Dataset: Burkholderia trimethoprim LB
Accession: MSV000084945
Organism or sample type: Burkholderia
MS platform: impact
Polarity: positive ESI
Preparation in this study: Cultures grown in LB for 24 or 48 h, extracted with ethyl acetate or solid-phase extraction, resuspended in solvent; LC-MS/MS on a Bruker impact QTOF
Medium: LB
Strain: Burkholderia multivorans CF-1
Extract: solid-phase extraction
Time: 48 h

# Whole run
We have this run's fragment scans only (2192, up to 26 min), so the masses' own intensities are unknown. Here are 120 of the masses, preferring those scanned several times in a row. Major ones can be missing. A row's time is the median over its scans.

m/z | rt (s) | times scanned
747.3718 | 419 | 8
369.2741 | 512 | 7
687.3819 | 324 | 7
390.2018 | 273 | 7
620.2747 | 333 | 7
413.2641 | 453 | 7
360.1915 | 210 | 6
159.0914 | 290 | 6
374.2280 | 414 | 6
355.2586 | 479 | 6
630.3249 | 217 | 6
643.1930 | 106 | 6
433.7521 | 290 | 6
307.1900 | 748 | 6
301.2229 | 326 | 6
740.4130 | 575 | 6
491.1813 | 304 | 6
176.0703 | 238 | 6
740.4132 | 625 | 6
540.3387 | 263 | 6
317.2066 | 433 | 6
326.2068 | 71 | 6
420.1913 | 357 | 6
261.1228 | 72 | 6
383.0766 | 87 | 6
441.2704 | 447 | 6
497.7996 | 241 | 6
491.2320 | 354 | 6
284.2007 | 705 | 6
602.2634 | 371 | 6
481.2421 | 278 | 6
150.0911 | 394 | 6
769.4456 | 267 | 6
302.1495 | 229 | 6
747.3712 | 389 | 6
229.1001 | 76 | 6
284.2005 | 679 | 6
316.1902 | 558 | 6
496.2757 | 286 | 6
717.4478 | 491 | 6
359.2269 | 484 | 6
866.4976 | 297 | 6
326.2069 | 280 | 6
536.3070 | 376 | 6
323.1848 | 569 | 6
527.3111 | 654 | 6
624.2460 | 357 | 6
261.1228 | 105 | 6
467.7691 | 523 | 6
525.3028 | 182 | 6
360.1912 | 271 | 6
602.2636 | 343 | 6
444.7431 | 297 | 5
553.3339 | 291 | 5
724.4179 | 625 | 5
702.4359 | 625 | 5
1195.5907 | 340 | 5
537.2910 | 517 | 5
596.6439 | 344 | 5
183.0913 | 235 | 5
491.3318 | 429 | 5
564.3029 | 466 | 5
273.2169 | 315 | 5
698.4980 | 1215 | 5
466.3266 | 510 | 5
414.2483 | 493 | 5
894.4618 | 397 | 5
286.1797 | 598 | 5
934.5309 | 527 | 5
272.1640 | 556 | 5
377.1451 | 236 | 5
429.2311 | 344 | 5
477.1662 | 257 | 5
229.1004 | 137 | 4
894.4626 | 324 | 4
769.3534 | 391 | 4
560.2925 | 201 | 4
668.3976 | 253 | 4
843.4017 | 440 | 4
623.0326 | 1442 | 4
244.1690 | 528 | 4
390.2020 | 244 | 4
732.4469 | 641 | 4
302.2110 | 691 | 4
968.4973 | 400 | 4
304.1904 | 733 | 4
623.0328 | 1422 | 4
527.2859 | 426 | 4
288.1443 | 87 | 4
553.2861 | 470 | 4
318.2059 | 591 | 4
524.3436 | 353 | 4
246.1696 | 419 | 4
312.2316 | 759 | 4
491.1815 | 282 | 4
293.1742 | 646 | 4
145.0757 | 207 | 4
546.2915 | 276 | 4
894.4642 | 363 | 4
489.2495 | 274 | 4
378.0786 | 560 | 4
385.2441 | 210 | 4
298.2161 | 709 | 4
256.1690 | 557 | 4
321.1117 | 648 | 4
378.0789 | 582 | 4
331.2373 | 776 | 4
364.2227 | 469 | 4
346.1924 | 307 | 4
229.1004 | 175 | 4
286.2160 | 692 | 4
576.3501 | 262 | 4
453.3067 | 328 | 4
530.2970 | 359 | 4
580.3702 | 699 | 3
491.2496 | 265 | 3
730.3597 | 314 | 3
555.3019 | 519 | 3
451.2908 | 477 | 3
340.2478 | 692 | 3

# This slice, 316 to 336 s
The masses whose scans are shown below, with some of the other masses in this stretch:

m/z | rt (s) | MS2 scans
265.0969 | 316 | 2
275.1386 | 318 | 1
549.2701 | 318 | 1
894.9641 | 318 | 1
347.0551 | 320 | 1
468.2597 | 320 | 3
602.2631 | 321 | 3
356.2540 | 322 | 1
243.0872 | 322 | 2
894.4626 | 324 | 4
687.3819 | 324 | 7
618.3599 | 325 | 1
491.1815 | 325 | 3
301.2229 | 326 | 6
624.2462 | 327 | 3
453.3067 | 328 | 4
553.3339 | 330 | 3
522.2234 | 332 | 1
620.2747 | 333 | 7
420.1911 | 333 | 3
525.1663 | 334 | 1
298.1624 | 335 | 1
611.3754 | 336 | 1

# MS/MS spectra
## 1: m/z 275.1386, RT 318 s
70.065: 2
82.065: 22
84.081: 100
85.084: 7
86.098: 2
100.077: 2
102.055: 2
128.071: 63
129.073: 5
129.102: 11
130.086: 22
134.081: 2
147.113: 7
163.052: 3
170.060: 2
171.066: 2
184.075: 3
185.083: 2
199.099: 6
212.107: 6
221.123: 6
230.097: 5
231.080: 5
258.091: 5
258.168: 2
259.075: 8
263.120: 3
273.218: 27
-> Ion formula probably C15H19N2O3+. (p = 0.73).
Peak formulas, by exact mass: 82.065 = C5H8N+ | 84.081 = C5H10N+ | 128.071 = C6H10NO2+ | 129.102 = C6H13N2O+ | 130.086 = C6H12NO2+ | 212.107 = C14H14NO+ loss of CH5NO2

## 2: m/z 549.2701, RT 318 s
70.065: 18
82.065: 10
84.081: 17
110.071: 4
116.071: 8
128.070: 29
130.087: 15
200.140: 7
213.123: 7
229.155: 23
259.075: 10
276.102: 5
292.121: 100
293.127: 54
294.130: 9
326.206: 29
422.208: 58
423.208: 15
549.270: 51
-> Low-mass fragments fit 128.070 C6H10NO2+, 84.081 C5H10N+, 82.065 C5H8N+, 70.065 C4H8N+. Ranked ion formulas (unconfirmed): C30H37N4O6+, score 0.21. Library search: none.

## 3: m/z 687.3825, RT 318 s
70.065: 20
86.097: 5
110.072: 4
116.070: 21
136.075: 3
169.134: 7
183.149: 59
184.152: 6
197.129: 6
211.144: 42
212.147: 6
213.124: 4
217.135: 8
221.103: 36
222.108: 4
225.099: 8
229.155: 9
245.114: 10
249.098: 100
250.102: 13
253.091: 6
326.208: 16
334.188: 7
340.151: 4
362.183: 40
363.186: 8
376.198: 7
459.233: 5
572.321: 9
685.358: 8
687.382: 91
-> C33H51N8O8+; most likely C33H50N8O8 as [M+H]+. No structure assigned. (p = 0.92). Likely class: Polypeptides.
Peak formulas, by exact mass: 70.065 = C4H8N+ | 86.097 = C5H12N+ | 116.070 = C5H10NO2+ | 169.134 = C9H17N2O+ | 183.149 = C10H19N2O+ | 197.129 = C10H17N2O2+ | 211.144 = C11H19N2O2+ | 221.103 = C10H13N4O2+ | 229.155 = C11H21N2O3+ | 245.114 = C11H13N6O+ | 249.098 = C11H13N4O3+ | 253.091 = C9H17O8+ | 326.208 = C17H24N7+ | 362.183 = C17H24N5O4+ | 376.198 = C18H26N5O4+ | 459.233 = C22H31N6O5+ | 687.382 = C33H51N8O8+ (precursor)

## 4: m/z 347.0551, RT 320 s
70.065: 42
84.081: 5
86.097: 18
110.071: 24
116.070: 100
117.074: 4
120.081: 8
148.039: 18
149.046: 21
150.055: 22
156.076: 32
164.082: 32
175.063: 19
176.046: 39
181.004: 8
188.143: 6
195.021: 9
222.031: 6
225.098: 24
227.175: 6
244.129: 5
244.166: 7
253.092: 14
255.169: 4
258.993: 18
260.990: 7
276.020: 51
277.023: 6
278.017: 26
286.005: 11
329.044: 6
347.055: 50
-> C14H17Cl2N2O4+; most likely C14H16Cl2N2O4 as [M+H]+. No structure assigned. A better scan would help confirm this. (p = 0.72).
Chance of each structure for C14H16Cl2N2O4 [M+H]+: CC(N)C(=O)NC1c2cccc(O)c2C(=O)OC1(C)C(Cl)Cl: 0.17 | none of these: 0.83
Peak formulas, by exact mass: 70.065 = C4H8N+ | 84.081 = C5H10N+ | 86.097 = C5H12N+ | 116.070 = C5H10NO2+ | 120.081 = C8H10N+ | 148.039 = C8H6NO2+ | 149.046 = C8H7NO2+• | 150.055 = C8H8NO2+ | 164.082 = C10H12O2+• | 175.063 = C7H12ClN2O+ | 176.046 = C7H11ClNO2+ | 181.004 = C9H6ClO2+ | 195.021 = C10H8ClO2+ | 222.031 = C11H9ClNO2+ | 258.993 = C11H9Cl2O3+ loss of C3H8N2O | 276.020 = C11H12Cl2NO3+ loss of C3H5NO | 329.044 = C14H15Cl2N2O3+ loss of H2O | 347.055 = C14H17Cl2N2O4+ (precursor)

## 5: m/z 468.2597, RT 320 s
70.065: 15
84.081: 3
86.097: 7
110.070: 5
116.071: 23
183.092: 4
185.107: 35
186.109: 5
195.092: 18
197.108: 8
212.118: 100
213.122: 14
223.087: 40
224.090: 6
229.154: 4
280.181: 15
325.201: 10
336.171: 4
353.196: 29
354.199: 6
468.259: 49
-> Low-mass fragments fit 116.071 C5H10NO2+, 86.097 C5H12N+, 70.065 C4H8N+. No formula scored well. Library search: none.

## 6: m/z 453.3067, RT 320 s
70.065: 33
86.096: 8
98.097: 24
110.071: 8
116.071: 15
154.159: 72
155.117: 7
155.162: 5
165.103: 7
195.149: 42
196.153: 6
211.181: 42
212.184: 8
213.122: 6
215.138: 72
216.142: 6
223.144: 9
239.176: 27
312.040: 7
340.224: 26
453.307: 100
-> C23H41N4O5+; most likely C23H40N4O5 as [M+H]+. No structure assigned. (p = 0.93).
Peak formulas, by exact mass: 70.065 = C4H8N+ | 86.096 = C5H12N+ | 98.097 = C6H12N+ | 110.071 = C5H8N3+ | 116.071 = C5H10NO2+ | 154.159 = C10H20N+ | 155.117 = C8H15N2O+ | 165.103 = C9H13N2O+ | 195.149 = C11H19N2O+ | 211.181 = C12H23N2O+ | 213.122 = C10H17N2O3+ | 215.138 = C10H19N2O3+ | 223.144 = C12H19N2O2+ | 239.176 = C13H23N2O2+ | 340.224 = C17H30N3O4+ | 453.307 = C23H41N4O5+ (precursor)

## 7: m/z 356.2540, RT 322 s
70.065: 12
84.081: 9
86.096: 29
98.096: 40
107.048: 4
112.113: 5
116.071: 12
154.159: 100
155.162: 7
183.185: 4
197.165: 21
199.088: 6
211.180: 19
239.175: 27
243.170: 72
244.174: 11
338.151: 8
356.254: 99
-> C18H34N3O4+; most likely C18H33N3O4 as [M+H]+. No structure assigned. (p = 0.79). Likely class: Carboxylic acids and derivatives.
Peak formulas, by exact mass: 70.065 = C4H8N+ | 84.081 = C5H10N+ | 86.096 = C5H12N+ | 98.096 = C6H12N+ | 112.113 = C7H14N+ | 116.071 = C5H10NO2+ | 154.159 = C10H20N+ | 183.185 = C11H23N2+ | 197.165 = C11H21N2O+ | 211.180 = C12H23N2O+ | 239.175 = C13H23N2O2+ | 243.170 = C12H23N2O3+ | 356.254 = C18H34N3O4+ (precursor)

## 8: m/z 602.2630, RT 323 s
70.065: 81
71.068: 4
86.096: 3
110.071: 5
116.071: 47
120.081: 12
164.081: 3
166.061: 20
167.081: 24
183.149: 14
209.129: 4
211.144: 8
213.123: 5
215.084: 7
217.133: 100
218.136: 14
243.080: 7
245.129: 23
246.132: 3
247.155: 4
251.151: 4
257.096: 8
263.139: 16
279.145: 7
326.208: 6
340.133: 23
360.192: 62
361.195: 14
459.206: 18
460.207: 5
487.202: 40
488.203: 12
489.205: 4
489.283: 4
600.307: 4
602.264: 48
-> C29H40N5O7S+; most likely C29H39N5O7S as [M+H]+. No structure assigned. (p = 0.99). Likely class: Polypeptides.
Chance of each structure for C29H39N5O7S [M+H]+: CSCCC(NC(=O)C1CCC(=O)N1)C(=O)N1CCCC1C(=O)NC(Cc1ccccc1)C(=O)N1CCCC1C(=O)O (in silico): 0.17 | none of these: 0.83
Peak formulas, by exact mass: 70.065 = C4H8N+ | 110.071 = C5H8N3+ | 116.071 = C5H10NO2+ | 120.081 = C8H10N+ | 166.061 = C7H8N3O2+ | 167.081 = C8H11N2O2+ | 183.149 = C10H19N2O+ | 211.144 = C11H19N2O2+ | 213.123 = C10H17N2O3+ | 217.133 = C13H17N2O+ | 245.129 = C14H17N2O2+ | 263.139 = C14H19N2O3+ | 279.145 = C13H19N4O3+ | 326.208 = C16H28N3O4+ | 340.133 = C15H22N3O4S+ | 360.192 = C19H26N3O4+ | 459.206 = C23H31N4O4S+ | 602.264 = C29H40N5O7S+ (precursor)

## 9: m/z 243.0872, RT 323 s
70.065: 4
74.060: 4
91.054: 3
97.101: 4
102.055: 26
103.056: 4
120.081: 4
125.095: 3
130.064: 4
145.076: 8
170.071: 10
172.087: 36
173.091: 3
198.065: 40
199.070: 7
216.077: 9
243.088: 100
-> Formula C12H10N4O2, ion [M+H]+. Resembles lumichrome (Cc1cc2nc3[nH]c(=O)[nH]c(=O)c3nc2cc1C) but not peak for peak; possibly an isomer. Class: Pteridines and derivatives.
Peak formulas, by exact mass: 91.054 = C7H7+ | 130.064 = C9H8N+ | 145.076 = C9H9N2+ loss of C3H2N2O2 | 170.071 = C10H8N3+ loss of C2H3NO2 | 172.087 = C10H10N3+ loss of C2HNO2 | 198.065 = C11H8N3O+ loss of CH3NO | 216.077 = C11H10N3O2+ loss of HCN | 243.088 = C12H11N4O2+ (precursor)

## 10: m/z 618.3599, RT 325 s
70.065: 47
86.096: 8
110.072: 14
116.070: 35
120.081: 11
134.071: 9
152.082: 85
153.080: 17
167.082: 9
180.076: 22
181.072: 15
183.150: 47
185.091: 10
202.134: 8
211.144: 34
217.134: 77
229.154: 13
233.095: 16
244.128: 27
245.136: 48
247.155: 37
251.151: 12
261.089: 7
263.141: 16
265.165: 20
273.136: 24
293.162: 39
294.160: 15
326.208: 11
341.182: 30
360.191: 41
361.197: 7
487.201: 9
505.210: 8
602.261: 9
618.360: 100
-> Low-mass fragments fit 152.082 C7H10N3O+, 134.071 C7H8N3+, 120.081 C8H10N+, 116.070 C5H10NO2+, 110.072 C5H8N3+, 86.096 C5H12N+, 70.065 C4H8N+. No formula scored well. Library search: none.

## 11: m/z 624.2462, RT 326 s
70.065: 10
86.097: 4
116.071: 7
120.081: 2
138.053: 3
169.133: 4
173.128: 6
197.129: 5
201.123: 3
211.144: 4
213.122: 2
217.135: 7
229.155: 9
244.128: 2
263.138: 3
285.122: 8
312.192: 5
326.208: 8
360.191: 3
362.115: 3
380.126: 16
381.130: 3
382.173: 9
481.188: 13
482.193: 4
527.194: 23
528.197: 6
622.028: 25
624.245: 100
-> C29H39N5NaO7S+; most likely C29H39N5O7S as [M+Na]+. No structure assigned. (p = 0.99).
Chance of each structure for C29H39N5O7S [M+Na]+: CSCCC(NC(=O)C1CCC(=O)N1)C(=O)N1CCCC1C(=O)NC(Cc1ccccc1)C(=O)N1CCCC1C(=O)O (in silico): 0.17 | none of these: 0.83
Peak formulas, by exact mass: 70.065 = C4H8N+ | 86.097 = C5H12N+ | 116.071 = C5H10NO2+ | 120.081 = C8H10N+ | 138.053 = C5H9NNaO2+ | 169.133 = C9H17N2O+ | 173.128 = C8H17N2O2+ | 201.123 = C9H17N2O3+ | 211.144 = C11H19N2O2+ | 229.155 = C11H21N2O3+ | 263.138 = C14H19N2O3+ | 312.192 = C15H26N3O4+ | 326.208 = C19H29NNaO2+ | 362.115 = C15H21N3NaO4S+ | 481.188 = C23H30N4NaO4S+ | 624.245 = C29H39N5NaO7S+ (precursor)

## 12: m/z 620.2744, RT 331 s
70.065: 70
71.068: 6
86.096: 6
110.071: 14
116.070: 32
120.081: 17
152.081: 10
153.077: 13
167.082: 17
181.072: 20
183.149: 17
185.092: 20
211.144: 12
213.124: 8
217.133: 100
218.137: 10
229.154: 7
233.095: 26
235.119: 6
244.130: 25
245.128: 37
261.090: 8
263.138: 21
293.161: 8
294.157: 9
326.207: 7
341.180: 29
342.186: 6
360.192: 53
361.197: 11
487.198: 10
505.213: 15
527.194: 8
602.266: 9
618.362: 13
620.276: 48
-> C29H42N5O8S+; most likely C29H41N5O8S as [M+H]+. No structure assigned. (p = 0.97). Likely class: Polypeptides.
Chance of each structure for C29H41N5O8S [M+H]+: CSCCC(NC(=O)C(N)CCC(=O)O)C(=O)N1CCCC1C(=O)NC(Cc1ccccc1)C(=O)N1CCCC1C(=O)O (in silico): 0.22 | none of these: 0.78
Peak formulas, by exact mass: 70.065 = C4H8N+ | 86.096 = C5H12N+ | 110.071 = C5H8N3+ | 116.070 = C5H10NO2+ | 120.081 = C8H10N+ | 152.081 = C7H10N3O+ | 153.077 = C6H9N4O+ | 167.082 = C8H11N2O2+ | 181.072 = C7H9N4O2+ | 183.149 = C10H19N2O+ | 185.092 = C8H13N2O3+ | 211.144 = C11H19N2O2+ | 213.124 = C10H17N2O3+ | 217.133 = C13H17N2O+ | 229.154 = C11H21N2O3+ | 235.119 = C11H15N4O2+ | 245.128 = C14H17N2O2+ | 263.138 = C14H19N2O3+ | 293.161 = C14H21N4O3+ | 326.207 = C16H28N3O4+ | 341.180 = C19H25N4S+ | 487.198 = C27H27N4O5+ | 527.194 = C26H31N4O6S+ | 620.276 = C29H42N5O8S+ (precursor)

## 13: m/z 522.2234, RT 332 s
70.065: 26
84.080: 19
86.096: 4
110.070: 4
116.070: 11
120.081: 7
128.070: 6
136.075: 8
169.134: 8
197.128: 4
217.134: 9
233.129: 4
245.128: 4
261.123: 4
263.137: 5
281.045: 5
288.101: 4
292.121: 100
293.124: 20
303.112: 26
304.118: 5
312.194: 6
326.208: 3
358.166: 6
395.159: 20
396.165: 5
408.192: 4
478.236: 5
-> Low-mass fragments fit 169.134 C9H17N2O+, 136.075 C8H10NO+, 128.070 C6H10NO2+, 120.081 C8H10N+, 116.070 C5H10NO2+, 84.080 C5H10N+, 70.065 C4H8N+. No formula scored well. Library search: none.

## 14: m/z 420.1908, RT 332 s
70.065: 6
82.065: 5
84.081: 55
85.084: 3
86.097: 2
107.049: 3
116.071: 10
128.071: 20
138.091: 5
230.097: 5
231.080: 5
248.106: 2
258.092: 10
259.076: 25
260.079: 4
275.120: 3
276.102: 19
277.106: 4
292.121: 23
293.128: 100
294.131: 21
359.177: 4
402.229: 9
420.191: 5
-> C24H26N3O4+; most likely C24H25N3O4 as [M+H]+. No structure assigned. (p = 0.89). Likely class: Naphthalenes.
Peak formulas, by exact mass: 70.065 = C4H8N+ | 82.065 = C5H8N+ | 84.081 = C5H10N+ | 116.071 = C5H10NO2+ | 128.071 = C6H10NO2+ | 138.091 = C8H12NO+ | 230.097 = C17H12N+ | 231.080 = C17H11O+ | 258.092 = C18H12NO+ | 259.076 = C18H11O2+ | 276.102 = C18H14NO2+ | 292.121 = C18H16N2O2+• | 293.128 = C18H17N2O2+ | 420.191 = C24H26N3O4+ (precursor)

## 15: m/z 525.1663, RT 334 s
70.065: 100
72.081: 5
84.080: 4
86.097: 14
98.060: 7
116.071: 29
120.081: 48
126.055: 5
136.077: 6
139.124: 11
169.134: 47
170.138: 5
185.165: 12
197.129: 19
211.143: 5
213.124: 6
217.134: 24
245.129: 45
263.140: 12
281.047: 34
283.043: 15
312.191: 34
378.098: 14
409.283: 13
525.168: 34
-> Low-mass fragments fit 169.134 C9H17N2O+, 120.081 C8H10N+, 116.071 C5H10NO2+, 98.060 C5H8NO+, 86.097 C5H12N+, 70.065 C4H8N+. No formula scored well. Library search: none.

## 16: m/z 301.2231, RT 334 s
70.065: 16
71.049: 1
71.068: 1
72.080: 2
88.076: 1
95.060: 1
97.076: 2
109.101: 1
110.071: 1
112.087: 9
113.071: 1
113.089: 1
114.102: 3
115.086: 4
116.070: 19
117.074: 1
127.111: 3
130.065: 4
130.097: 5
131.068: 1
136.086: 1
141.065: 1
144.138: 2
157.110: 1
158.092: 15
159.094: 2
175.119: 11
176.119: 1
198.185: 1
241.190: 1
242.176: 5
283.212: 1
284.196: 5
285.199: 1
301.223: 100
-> [M+H]+ of C14H28N4O3; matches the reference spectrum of C(CCCCC)CC(=O)NC(CCCN=C(N)N)C(=O)O.
Peak formulas, by exact mass: 70.065 = C4H8N+ | 71.049 = C4H7O+ | 72.080 = C4H10N+ | 88.076 = C4H10NO+ | 95.060 = C5H7N2+ | 97.076 = C5H9N2+ | 109.101 = C8H13+ | 112.087 = C5H10N3+ | 113.071 = C5H9N2O+ | 114.102 = C5H12N3+ | 115.086 = C5H11N2O+ | 116.070 = C5H10NO2+ | 127.111 = C8H15O+ (*C(=O)CCCCCCC) | 130.097 = C5H12N3O+ | 141.065 = C6H9N2O2+ | 144.138 = C8H18NO+ (*NC(=O)CCCCCCC) | 158.092 = C6H12N3O2+ (*C(CCCN=C(N)N)C(=O)O) | 175.119 = C6H15N4O2+ (*NC(CCCN=C(N)N)C(=O)O) | 198.185 = C12H24NO+ | 241.190 = C13H25N2O2+ loss of CH4N2O | 242.176 = C13H24NO3+ (*CCCC(NC(=O)CCCCCCC)C(=O)O) | 283.212 = C14H27N4O2+ loss of H2O | 284.196 = C14H26N3O3+ loss of NH3 | 301.223 = C14H29N4O3+ (precursor)

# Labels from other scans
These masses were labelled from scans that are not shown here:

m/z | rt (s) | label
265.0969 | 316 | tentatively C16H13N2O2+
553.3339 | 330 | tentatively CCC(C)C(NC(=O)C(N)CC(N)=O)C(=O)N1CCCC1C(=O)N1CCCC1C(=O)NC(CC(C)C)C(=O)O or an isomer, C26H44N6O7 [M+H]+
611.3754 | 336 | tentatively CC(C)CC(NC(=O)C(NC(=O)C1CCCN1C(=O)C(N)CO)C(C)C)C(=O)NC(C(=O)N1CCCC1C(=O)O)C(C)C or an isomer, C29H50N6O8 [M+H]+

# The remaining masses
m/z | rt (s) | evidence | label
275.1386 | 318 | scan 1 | tentatively C15H19N2O3+
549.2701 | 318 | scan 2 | unknown
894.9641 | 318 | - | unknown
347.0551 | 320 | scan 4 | probably C14H16Cl2N2O4 [M+H]+
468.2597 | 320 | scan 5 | unknown
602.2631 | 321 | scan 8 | probably C29H39N5O7S [M+H]+
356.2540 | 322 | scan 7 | probably C18H33N3O4 [M+H]+
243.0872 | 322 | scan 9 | tentatively lumichrome or an isomer, C12H10N4O2 [M+H]+
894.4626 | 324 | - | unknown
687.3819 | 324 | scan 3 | probably C33H50N8O8 [M+H]+
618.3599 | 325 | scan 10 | unknown
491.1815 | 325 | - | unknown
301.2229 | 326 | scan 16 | putatively CCCCCCCC(=O)NC(CCCN=C(N)N)C(=O)O, C14H28N4O3 [M+H]+
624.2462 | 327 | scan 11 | probably C29H39N5O7S [M+Na]+
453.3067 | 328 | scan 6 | probably C23H40N4O5 [M+H]+
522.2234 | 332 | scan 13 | unknown
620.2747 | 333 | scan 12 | probably C29H41N5O8S [M+H]+
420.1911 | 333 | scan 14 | probably C24H25N3O4 [M+H]+
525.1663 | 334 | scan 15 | unknown
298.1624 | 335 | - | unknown